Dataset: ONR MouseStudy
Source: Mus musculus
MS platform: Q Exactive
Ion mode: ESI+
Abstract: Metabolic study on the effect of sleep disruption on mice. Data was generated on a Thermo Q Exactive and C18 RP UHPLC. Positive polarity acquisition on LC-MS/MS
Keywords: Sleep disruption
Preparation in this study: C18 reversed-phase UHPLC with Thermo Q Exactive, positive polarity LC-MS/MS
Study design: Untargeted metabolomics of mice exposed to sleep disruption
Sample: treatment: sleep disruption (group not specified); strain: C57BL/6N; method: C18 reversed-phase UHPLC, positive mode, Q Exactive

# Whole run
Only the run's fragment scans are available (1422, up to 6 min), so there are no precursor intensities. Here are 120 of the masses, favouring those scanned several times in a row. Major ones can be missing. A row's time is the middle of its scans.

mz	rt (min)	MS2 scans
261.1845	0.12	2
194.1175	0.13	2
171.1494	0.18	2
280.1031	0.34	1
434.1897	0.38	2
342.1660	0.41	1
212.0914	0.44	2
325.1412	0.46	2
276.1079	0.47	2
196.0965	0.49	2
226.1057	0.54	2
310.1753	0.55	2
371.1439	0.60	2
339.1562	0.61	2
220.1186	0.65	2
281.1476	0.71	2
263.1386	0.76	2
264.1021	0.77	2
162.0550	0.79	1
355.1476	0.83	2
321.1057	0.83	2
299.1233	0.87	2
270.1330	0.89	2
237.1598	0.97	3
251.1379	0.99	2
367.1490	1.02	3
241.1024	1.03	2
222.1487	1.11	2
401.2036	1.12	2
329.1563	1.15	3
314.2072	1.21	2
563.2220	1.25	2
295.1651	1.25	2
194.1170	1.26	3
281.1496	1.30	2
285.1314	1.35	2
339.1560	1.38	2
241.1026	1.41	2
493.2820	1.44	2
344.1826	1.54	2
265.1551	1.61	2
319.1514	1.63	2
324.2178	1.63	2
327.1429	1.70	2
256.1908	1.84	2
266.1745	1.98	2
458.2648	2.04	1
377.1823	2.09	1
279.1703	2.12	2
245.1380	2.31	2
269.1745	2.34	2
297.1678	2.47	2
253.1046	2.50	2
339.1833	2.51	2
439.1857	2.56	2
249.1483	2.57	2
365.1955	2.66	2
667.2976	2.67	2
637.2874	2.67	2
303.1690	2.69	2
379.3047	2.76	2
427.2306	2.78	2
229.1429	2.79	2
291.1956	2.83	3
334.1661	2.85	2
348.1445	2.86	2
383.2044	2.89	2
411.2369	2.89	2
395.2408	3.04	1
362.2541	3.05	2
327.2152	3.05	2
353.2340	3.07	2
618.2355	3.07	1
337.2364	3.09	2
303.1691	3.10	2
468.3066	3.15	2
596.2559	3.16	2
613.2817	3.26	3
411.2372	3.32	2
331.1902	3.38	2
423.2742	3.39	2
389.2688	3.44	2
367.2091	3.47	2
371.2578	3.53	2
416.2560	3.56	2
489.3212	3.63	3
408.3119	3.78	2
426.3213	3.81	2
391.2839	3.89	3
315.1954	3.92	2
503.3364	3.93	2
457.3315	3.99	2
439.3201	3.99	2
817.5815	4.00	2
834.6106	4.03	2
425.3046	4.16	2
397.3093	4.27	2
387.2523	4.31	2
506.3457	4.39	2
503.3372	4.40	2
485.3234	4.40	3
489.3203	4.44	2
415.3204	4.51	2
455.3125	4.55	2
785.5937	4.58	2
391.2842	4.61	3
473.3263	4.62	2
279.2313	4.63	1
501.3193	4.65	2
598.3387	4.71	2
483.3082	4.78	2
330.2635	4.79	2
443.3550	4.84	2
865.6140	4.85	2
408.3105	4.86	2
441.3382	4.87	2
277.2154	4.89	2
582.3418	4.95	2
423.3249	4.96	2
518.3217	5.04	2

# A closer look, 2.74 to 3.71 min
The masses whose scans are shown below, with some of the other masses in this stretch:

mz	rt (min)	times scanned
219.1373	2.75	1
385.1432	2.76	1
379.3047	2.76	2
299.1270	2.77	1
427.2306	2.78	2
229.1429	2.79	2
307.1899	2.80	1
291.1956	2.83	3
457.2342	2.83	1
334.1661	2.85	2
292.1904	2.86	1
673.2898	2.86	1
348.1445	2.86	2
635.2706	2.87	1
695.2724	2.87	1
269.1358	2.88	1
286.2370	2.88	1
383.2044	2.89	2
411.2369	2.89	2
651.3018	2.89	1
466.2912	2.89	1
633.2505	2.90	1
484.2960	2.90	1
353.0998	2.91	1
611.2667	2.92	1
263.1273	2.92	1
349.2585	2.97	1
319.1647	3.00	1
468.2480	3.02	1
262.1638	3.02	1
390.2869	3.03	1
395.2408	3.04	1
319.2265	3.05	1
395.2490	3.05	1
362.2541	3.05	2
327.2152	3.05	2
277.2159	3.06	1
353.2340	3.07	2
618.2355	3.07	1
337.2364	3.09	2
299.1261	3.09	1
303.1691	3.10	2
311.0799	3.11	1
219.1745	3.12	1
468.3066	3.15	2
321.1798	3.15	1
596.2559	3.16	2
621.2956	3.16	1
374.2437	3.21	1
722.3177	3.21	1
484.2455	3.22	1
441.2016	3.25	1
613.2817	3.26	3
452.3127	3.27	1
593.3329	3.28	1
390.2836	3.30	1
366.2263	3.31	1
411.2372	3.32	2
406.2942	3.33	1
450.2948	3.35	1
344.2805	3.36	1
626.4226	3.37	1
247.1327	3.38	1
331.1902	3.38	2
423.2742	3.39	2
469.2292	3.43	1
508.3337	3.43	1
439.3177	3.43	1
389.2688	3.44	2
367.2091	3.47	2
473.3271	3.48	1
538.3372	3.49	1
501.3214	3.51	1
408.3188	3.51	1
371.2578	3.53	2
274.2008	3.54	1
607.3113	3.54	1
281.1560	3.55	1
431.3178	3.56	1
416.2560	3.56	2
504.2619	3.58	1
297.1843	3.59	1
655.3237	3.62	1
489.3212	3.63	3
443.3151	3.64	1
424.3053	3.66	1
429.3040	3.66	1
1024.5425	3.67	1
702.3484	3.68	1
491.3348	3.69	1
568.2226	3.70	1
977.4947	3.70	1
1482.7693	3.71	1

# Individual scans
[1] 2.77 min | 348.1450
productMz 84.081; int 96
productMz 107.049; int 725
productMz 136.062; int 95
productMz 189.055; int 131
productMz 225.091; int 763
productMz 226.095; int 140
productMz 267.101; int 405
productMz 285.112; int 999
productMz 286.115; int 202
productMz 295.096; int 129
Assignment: C18H22NO6+; most likely C18H18O6 as [M+NH4]+. No structure assigned. (p = 0.99).
Peak assignments: 295.096 C18H15O4+ (2 H2O + NH3 lost); 285.112 C17H17O4+ (CH5NO2 lost); 267.101 C17H15O3+; 225.091 C15H13O2+; 189.055 C11H9O3+; 107.049 C7H7O+

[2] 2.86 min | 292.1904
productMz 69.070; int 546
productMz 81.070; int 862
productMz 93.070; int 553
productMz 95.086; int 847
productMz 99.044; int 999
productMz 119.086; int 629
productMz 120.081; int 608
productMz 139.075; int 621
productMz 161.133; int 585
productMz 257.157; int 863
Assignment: Ion formula probably C17H26NO3+. This ion alone may not settle the call. (p = 0.72).
Peak assignments: 161.133 C12H17+; 139.075 C8H11O2+; 119.086 C9H11+; 99.044 C5H7O2+; 95.086 C7H11+; 93.070 C7H9+; 81.070 C6H9+; 69.070 C5H9+

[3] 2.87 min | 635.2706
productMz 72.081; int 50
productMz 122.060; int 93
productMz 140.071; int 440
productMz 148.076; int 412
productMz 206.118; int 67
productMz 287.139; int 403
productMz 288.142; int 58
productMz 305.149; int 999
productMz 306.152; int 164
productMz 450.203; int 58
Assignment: C33H39N4O9+; most likely C33H38N4O9 as [M+H]+. No structure assigned. This scan alone may not settle the call. (p = 0.84).
Peak assignments: 450.203 C25H28N3O5+; 305.149 C16H21N2O4+; 287.139 C16H19N2O3+; 206.118 C12H16NO2+; 148.076 C9H10NO+; 140.071 C7H10NO2+; 122.060 C7H8NO+; 72.081 C4H10N+

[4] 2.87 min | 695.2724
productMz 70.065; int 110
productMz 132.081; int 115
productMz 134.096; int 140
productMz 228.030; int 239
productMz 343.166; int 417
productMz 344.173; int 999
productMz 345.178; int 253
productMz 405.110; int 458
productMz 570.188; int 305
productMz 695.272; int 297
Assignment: Small ions: 134.096 C9H12N+, 132.081 C9H10N+, 70.065 C4H8N+.

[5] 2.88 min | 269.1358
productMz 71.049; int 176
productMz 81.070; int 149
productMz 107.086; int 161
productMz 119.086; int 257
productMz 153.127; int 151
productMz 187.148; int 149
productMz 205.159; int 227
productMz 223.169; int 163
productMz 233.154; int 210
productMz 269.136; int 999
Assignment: Small ions: 119.086 C9H11+, 107.086 C8H11+, 81.070 C6H9+, 71.049 C4H7O+.

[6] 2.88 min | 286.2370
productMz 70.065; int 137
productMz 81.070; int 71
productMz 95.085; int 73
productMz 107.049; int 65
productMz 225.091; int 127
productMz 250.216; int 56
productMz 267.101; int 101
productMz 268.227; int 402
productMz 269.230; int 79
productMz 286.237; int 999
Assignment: Ion formula probably C16H32NO3+. (p = 0.53).
Peak assignments: 286.237 C16H32NO3+ precursor; 268.227 C16H30NO2+ (H2O lost); 250.216 C16H28NO+ (2 H2O lost); 107.049 C7H7O+; 95.085 C7H11+; 81.070 C6H9+; 70.065 C4H8N+

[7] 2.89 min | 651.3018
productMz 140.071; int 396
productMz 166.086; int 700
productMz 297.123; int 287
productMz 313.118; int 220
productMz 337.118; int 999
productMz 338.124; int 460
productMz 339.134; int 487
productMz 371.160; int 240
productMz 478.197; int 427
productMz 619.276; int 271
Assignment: C34H43N4O9+; most likely C34H42N4O9 as [M+H]+. No structure assigned. (p = 0.88).
Peak assignments: 619.276 C33H39N4O8+ (CH4O lost); 478.197 C26H28N3O6+; 371.160 C20H23N2O5+; 339.134 C19H19N2O4+; 337.118 C19H17N2O4+; 313.118 C17H17N2O4+; 297.123 C17H17N2O3+; 166.086 C9H12NO2+; 140.071 C7H10NO2+

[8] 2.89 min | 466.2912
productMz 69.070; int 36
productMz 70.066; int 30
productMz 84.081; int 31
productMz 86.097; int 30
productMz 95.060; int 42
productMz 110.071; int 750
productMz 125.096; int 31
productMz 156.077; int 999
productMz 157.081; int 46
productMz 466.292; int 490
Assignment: Ion formula probably C24H40N3O6+. (p = 0.64). Class: Carboxylic acids and derivatives.
Peak assignments: 466.292 C24H40N3O6+ precursor; 156.077 C6H10N3O2+; 110.071 C5H8N3+; 95.060 C5H7N2+

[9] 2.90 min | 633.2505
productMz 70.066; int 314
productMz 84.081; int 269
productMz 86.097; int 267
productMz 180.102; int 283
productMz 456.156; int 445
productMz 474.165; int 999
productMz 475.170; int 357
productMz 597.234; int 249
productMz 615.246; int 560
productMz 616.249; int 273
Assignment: C33H37N4O9+; most likely C33H36N4O9 as [M+H]+. No structure assigned. (p = 0.82).
Peak assignments: 615.246 C33H35N4O8+ (H2O lost); 597.234 C33H33N4O7+ (2 H2O lost); 474.165 C26H24N3O6+; 456.156 C26H22N3O5+; 180.102 C10H14NO2+; 86.097 C5H12N+; 84.081 C5H10N+; 70.066 C4H8N+

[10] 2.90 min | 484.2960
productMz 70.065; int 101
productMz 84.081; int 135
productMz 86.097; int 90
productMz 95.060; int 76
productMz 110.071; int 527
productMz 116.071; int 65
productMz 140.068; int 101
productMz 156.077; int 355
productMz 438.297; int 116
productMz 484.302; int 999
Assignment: Small ions: 116.071 C5H10NO2+, 95.060 C5H7N2+, 86.097 C5H12N+, 84.081 C5H10N+, 70.065 C4H8N+. Commonly read as 86.097 (leucine or isoleucine immonium), 84.081 (lysine or pipecolate immonium), 70.065 (proline immonium), though other structures fit.

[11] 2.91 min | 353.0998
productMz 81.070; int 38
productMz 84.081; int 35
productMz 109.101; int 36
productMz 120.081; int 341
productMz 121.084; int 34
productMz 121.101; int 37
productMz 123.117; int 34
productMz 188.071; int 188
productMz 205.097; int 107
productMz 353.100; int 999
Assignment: Comes out with scan 1, and together they fit one molecule, C18H18O6, as [M+NH4]+ there and [M+Na]+ here. Going by this scan only: Small ions: 123.117 C9H15+, 120.081 C8H10N+, 109.101 C8H13+, 84.081 C5H10N+, 81.070 C6H9+. Commonly read as 120.081 (phenylalanine immonium), though other structures fit.

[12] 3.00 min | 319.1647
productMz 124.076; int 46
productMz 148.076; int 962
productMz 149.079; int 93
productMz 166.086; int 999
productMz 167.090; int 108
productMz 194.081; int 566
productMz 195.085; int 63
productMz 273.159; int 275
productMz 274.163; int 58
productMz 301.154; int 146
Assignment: C17H23N2O4+; most likely C17H22N2O4 as [M+H]+. No structure assigned. (p = 0.96).
Peak assignments: 301.154 C17H21N2O3+ (H2O lost); 273.159 C16H21N2O2+ (CH2O2 lost); 194.081 C10H12NO3+; 166.086 C9H12NO2+; 148.076 C9H10NO+; 124.076 C7H10NO+

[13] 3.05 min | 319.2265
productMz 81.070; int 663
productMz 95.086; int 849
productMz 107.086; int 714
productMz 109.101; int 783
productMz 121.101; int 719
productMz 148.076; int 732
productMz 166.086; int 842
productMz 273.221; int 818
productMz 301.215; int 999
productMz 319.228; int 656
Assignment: Ion formula C20H31O3+; adduct and structure open. (p = 1.00).
Peak assignments: 319.228 C20H31O3+ precursor; 301.215 C20H29O2+ (H2O lost); 273.221 C19H29O+ (CH2O2 lost); 109.101 C8H13+; 107.086 C8H11+; 95.086 C7H11+; 81.070 C6H9+

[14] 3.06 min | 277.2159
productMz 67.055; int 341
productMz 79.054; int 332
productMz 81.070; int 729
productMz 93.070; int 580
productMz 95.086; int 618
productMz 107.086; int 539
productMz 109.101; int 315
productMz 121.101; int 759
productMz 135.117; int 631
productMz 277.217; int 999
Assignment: Precursor ion composition C18H29O2+; no structure assigned.
Peak assignments: 277.217 C18H29O2+ precursor; 135.117 C10H15+; 109.101 C8H13+; 107.086 C8H11+; 95.086 C7H11+; 93.070 C7H9+; 81.070 C6H9+; 79.054 C6H7+; 67.055 C5H7+

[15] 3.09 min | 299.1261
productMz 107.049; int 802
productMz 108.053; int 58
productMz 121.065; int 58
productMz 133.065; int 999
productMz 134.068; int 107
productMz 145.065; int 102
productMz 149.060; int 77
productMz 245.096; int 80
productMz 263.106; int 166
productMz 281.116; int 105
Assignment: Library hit: Enterolactone; C18H18O4; [M+H]+; O=C1OCC(Cc2cccc(O)c2)C1Cc1cccc(O)c1. Isomers are not excluded.
Peak assignments: 281.116 C18H17O3+ (H2O lost); 263.106 C18H15O2+ (2 H2O lost); 245.096 C18H13O+ (3 H2O lost); 149.060 C9H9O2+; 145.065 C10H9O+; 133.065 C9H9O+; 121.065 C8H9O+; 107.049 C7H7O+ (piece *Cc1cccc(O)c1)

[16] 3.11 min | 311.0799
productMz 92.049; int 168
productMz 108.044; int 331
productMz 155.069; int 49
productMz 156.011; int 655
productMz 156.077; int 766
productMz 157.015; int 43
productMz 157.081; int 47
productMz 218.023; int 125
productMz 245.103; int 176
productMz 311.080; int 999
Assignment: Putatively Sulfadimethoxine (C12H14N4O4S, [M+H]+): S(=O)(=O)(Nc1cc(OC)nc(OC)n1)c1ccc(N)cc1 Could also be Sulfadoxine (COc1ncnc(NS(=O)(=O)c2ccc(N)cc2)c1OC).
Peak assignments: 311.080 C12H15N4O4S+ precursor; 245.103 C12H13N4O2+ (H2O2S lost); 218.023 C6H8N3O4S+ (C6H7N lost); 156.077 C6H10N3O2+; 156.011 C6H6NO2S+; 108.044 C6H6NO+; 92.049 C6H6N+

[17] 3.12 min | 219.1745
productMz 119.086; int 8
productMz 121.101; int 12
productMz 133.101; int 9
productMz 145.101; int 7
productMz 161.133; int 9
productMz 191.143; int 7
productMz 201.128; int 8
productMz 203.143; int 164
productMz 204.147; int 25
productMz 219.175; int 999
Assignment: C15H23O+; most likely C15H22O as [M+H]+. No structure assigned. (p = 0.92).
Peak assignments: 219.175 C15H23O+ precursor; 203.143 C14H19O+ (CH4 lost); 191.143 C13H19O+ (C2H4 lost); 161.133 C12H17+ (C3H6O lost); 145.101 C11H13+ (C4H10O lost); 119.086 C9H11+
Ranked candidates for C15H22O [M+H]+: 3,5-Di-tert-butylbenzaldehyde, CC(C)(C)c1cc(C=O)cc(C(C)(C)C)c1: 27%; none of these: 73%

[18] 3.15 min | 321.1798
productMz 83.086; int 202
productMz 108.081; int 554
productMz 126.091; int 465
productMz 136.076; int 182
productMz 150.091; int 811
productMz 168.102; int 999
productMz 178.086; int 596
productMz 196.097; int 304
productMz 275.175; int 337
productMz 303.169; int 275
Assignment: C17H25N2O4+; most likely C17H24N2O4 as [M+H]+. No structure assigned. (p = 0.92).
Peak assignments: 303.169 C17H23N2O3+ (H2O lost); 275.175 C16H23N2O2+ (CH2O2 lost); 196.097 C10H14NO3+; 178.086 C10H12NO2+; 168.102 C9H14NO2+; 150.091 C9H12NO+; 136.076 C8H10NO+; 126.091 C7H12NO+; 108.081 C7H10N+; 83.086 C6H11+

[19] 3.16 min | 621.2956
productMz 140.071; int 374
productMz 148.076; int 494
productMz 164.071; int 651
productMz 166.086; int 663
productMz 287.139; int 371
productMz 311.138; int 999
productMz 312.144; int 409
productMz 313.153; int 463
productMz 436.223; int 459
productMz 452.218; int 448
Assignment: C33H41N4O8+; most likely C33H40N4O8 as [M+H]+. No structure assigned. (p = 0.98).
Peak assignments: 452.218 C25H30N3O5+; 436.223 C25H30N3O4+; 313.153 C18H21N2O3+; 311.138 C18H19N2O3+; 287.139 C16H19N2O3+; 166.086 C9H12NO2+; 164.071 C9H10NO2+; 148.076 C9H10NO+; 140.071 C7H10NO2+

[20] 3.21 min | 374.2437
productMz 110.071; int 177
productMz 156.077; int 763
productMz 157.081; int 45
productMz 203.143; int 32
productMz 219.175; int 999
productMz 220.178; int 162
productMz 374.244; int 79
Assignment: C21H32N3O3+; most likely C21H31N3O3 as [M+H]+. No structure assigned. (p = 0.98). Class: Carboxylic acids and derivatives.
Peak assignments: 374.244 C21H32N3O3+ precursor; 219.175 C15H23O+; 156.077 C6H10N3O2+; 110.071 C5H8N3+
Ranked candidates for C21H31N3O3 [M+H]+: CC(C)(C)c1cc(CNC(Cc2cnc[nH]2)C(=O)O)cc(C(C)(C)C)c1O (in silico): 20%; none of these: 80%

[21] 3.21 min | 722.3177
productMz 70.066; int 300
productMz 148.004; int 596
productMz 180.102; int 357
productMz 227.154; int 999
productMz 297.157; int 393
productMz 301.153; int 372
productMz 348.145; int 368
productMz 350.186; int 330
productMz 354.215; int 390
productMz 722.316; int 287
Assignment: Small ions: 70.066 C4H8N+. Commonly read as 70.066 (proline immonium), though other structures fit.

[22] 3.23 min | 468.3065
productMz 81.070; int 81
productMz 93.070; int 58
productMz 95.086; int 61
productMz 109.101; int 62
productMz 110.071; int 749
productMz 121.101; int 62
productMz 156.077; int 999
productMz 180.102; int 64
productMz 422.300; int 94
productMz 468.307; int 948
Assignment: C24H42N3O6+; most likely C24H41N3O6 as [M+H]+. No structure assigned. (p = 0.93).
Peak assignments: 468.307 C24H42N3O6+ precursor; 422.300 C23H40N3O4+ (CH2O2 lost); 180.102 C10H14NO2+; 156.077 C6H10N3O2+; 110.071 C5H8N3+; 109.101 C8H13+; 95.086 C7H11+; 93.070 C7H9+; 81.070 C6H9+

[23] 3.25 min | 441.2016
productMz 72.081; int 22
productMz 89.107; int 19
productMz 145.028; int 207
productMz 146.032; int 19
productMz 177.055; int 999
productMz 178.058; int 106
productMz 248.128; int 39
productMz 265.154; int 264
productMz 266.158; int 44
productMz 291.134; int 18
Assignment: Level 2: Diferuloyl putrescine | C24H28N2O6 | [M+H]+ | COc1cc(C=CC(=O)NCCCCNC(=O)C=Cc2ccc(O)c(OC)c2)ccc1O Isomers are not excluded. Compound class: Benzenoids / Phenols.
Peak assignments: 291.134 C15H19N2O4+ (piece *C(=O)NCCCCNC(=O)C=Cc1ccc(O)c(OC)c1); 265.154 C14H21N2O3+ (piece *NCCCCNC(=O)C=Cc1ccc(O)c(OC)c1); 248.128 C14H18NO3+ (piece *CCCCNC(=O)C=Cc1ccc(O)c(OC)c1); 177.055 C10H9O3+ feruloyl acylium; 145.028 C9H5O2+

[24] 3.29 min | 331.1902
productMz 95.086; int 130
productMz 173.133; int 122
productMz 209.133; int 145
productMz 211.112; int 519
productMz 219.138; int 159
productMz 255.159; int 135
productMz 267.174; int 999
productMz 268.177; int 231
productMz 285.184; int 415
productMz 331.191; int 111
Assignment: Ion formula C20H27O4+; adduct and structure open. (p = 1.00).
Peak assignments: 331.191 C20H27O4+ precursor; 285.184 C19H25O2+ (CH2O2 lost); 267.174 C19H23O+ (CH2O2 + H2O lost); 255.159 C14H23O4+ (C6H4 lost); 219.138 C14H19O2+; 211.112 C15H15O+; 209.133 C16H17+; 173.133 C13H17+; 95.086 C7H11+

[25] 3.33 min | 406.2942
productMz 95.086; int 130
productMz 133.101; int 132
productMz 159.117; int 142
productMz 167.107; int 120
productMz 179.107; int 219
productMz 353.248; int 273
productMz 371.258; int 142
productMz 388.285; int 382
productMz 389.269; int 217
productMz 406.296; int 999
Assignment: Ion formula C24H40NO4+; adduct and structure open. (p = 0.99). Class: Steroids and steroid derivatives.
Peak assignments: 406.296 C24H40NO4+ precursor; 389.269 C24H37O4+ (NH3 lost); 388.285 C24H38NO3+ (H2O lost); 371.258 C24H35O3+ (H2O + NH3 lost); 353.248 C24H33O2+ (2 H2O + NH3 lost); 179.107 C11H15O2+; 167.107 C10H15O2+; 159.117 C12H15+; 95.086 C7H11+

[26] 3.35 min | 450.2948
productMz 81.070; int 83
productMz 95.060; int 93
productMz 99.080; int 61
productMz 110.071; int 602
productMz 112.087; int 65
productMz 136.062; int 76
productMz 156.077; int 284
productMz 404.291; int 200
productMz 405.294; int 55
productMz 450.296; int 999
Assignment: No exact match. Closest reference: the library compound, CC12CCC(O)CC1CCC1C2C(O)CC2(C)C1CCC2(O)C(CO)NC(Cc1cnc[nH]1)C(=O)O ([M+H]+ 506.3225), shifted by -56.0262 (-C3H4O). (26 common, 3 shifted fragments) Ion C24H40N3O5+, neutral C24H39N3O5. The formula is firmer than the structure.
Peak assignments: 450.296 C24H40N3O5+ precursor; 404.291 C23H38N3O3+ (CH2O2 lost); 156.077 C6H10N3O2+; 112.087 C5H10N3+; 110.071 C5H8N3+; 95.060 C5H7N2+; 81.070 C6H9+

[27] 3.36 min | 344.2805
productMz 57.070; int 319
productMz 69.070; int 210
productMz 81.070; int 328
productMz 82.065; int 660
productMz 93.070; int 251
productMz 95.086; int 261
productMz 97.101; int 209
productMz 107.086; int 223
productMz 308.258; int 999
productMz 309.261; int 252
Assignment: Ion formula C19H38NO4+; adduct and structure open. (p = 0.99).
Peak assignments: 308.258 C19H34NO2+ (2 H2O lost); 107.086 C8H11+; 97.101 C7H13+; 95.086 C7H11+; 93.070 C7H9+; 82.065 C5H8N+; 81.070 C6H9+; 69.070 C5H9+; 57.070 C4H9+

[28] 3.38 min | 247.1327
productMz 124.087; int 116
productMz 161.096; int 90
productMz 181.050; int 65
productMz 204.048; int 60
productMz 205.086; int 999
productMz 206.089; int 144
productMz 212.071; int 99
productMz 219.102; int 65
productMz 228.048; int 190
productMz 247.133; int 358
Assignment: Ion formula C15H19O3+; adduct and structure open. (p = 1.00).
Peak assignments: 247.133 C15H19O3+ precursor; 219.102 C13H15O3+ (C2H4 lost); 205.086 C12H13O3+ (C3H6 lost); 161.096 C11H13O+ (C4H6O2 lost)

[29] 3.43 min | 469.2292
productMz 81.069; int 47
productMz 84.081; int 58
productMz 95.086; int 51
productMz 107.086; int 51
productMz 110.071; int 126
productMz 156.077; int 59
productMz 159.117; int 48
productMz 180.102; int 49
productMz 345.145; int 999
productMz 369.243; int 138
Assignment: Small ions: 107.086 C8H11+, 95.086 C7H11+, 84.081 C5H10N+.

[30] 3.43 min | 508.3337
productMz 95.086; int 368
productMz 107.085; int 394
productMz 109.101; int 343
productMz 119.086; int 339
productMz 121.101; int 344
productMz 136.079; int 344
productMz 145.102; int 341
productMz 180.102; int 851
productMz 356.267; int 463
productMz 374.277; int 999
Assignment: Small ions: 145.102 C11H13+, 119.086 C9H11+, 109.101 C8H13+, 107.085 C8H11+, 95.086 C7H11+.

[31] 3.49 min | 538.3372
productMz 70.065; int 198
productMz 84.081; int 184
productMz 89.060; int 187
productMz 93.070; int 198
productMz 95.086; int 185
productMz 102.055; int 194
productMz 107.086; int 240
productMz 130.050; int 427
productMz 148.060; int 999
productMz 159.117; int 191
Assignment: C29H48NO8+; most likely C29H47NO8 as [M+H]+. No structure assigned. (p = 0.87).
Peak assignments: 159.117 C12H15+; 148.060 C5H10NO4+; 130.050 C5H8NO3+; 107.086 C8H11+; 102.055 C4H8NO2+; 95.086 C7H11+; 93.070 C7H9+; 84.081 C5H10N+; 70.065 C4H8N+

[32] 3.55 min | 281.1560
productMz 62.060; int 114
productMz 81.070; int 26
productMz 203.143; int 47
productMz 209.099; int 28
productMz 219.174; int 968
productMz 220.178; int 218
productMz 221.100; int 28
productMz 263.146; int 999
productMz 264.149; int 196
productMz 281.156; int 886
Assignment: Losses from the precursor: H2O to 263.146. Small ions: 62.060 C2H8NO+.

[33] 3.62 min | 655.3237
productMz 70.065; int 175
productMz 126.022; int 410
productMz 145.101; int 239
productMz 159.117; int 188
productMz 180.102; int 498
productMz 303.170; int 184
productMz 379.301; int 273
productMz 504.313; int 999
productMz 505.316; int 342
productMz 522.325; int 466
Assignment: Small ions: 159.117 C12H15+, 145.101 C11H13+, 70.065 C4H8N+. Commonly read as 70.065 (proline immonium), though other structures fit.

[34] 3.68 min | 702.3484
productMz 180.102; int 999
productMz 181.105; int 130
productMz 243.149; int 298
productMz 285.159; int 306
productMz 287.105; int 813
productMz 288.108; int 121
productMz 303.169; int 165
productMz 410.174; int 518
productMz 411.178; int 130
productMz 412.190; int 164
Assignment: Formula candidates: C41H47F3N3O4+ 0.84. If right, neutral C41H46F3N3O4, [M+H]+.

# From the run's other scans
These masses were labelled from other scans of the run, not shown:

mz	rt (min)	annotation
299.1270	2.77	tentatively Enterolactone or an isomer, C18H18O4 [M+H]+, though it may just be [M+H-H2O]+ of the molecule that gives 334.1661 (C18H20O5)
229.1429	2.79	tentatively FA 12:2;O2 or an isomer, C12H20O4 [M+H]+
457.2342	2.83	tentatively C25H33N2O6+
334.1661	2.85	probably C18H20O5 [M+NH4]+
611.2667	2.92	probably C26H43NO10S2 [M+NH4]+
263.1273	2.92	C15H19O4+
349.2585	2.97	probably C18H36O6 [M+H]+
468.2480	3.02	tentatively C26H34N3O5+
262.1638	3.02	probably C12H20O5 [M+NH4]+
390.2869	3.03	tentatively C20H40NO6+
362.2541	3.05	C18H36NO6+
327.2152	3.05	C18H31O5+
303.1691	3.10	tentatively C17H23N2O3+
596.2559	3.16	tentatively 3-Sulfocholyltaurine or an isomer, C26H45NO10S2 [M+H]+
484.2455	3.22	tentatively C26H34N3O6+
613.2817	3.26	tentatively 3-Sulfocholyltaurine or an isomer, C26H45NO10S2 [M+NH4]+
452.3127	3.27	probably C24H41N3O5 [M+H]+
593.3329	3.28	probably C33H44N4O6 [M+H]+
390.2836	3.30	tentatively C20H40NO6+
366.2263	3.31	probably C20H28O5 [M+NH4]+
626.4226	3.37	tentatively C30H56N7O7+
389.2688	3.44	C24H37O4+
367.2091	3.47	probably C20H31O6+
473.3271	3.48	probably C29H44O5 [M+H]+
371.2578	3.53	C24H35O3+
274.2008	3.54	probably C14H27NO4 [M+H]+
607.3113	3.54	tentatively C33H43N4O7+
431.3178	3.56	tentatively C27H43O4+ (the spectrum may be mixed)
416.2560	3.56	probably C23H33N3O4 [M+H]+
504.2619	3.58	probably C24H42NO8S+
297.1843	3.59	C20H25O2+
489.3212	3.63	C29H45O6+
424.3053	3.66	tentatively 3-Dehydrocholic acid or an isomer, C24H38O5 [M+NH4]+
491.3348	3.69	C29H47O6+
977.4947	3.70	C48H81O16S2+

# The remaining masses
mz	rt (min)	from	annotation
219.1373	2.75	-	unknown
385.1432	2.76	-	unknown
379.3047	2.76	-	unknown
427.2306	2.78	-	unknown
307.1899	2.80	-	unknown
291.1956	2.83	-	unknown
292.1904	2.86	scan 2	tentatively C17H26NO3+
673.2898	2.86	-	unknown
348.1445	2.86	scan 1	probably C18H18O6 [M+NH4]+
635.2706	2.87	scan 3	probably C33H38N4O9 [M+H]+
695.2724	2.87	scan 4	unknown
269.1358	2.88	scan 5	unknown
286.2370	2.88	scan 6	tentatively C16H32NO3+
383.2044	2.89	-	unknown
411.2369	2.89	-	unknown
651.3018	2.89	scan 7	probably C34H42N4O9 [M+H]+
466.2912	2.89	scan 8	tentatively C24H40N3O6+
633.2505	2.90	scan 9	probably C33H36N4O9 [M+H]+
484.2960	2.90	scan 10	unknown
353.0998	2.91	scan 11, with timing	probably [M+Na]+ of the molecule that gives 348.1445 (C18H18O6)
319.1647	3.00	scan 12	probably C17H22N2O4 [M+H]+
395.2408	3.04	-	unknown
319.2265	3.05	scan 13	C20H31O3+
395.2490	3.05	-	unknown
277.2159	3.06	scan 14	C18H29O2+
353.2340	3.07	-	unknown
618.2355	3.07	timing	probably [M+Na]+ of the molecule that gives 596.2559 (tentatively 3-Sulfocholyltaurine or an isomer)
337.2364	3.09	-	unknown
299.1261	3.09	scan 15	putatively Enterolactone, C18H18O4 [M+H]+
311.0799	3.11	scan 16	putatively Sulfadimethoxine or an isomer, C12H14N4O4S [M+H]+, often an added standard
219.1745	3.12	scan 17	probably C15H22O [M+H]+
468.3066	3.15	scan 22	probably C24H41N3O6 [M+H]+
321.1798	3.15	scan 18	probably C17H24N2O4 [M+H]+
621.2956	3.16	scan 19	probably C33H40N4O8 [M+H]+
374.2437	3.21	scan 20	probably C21H31N3O3 [M+H]+
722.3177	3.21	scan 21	unknown
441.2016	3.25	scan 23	putatively Diferuloyl putrescine, C24H28N2O6 [M+H]+
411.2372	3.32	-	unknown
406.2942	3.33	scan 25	C24H40NO4+
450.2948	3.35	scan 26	probably C24H39N3O5 [M+H]+
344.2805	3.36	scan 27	C19H38NO4+
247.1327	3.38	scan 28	C15H19O3+
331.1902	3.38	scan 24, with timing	probably [M+H-H2O]+ of the molecule that gives 366.2263 (C20H28O5)
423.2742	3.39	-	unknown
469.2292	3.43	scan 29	unknown
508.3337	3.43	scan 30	unknown
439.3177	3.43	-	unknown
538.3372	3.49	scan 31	probably C29H47NO8 [M+H]+
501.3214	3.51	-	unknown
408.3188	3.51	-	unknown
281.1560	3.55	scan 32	unknown
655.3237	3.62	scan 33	unknown
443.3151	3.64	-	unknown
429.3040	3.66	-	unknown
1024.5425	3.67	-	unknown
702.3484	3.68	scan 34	unknown
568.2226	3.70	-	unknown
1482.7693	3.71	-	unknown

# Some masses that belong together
- At 2.86 min, 2 masses probably come from one molecule, C18H18O6: 348.1445 [M+NH4]+ and 353.0998 [M+Na]+.
- At 3.16 min, 2 masses probably come from one molecule, tentatively 3-Sulfocholyltaurine or an isomer (C26H45NO10S2): 596.2559 [M+H]+ and 618.2355 [M+Na]+.
- At 3.31 min, 2 masses probably come from one molecule, C20H28O5: 366.2263 [M+NH4]+ and 331.1902 [M+H-H2O]+.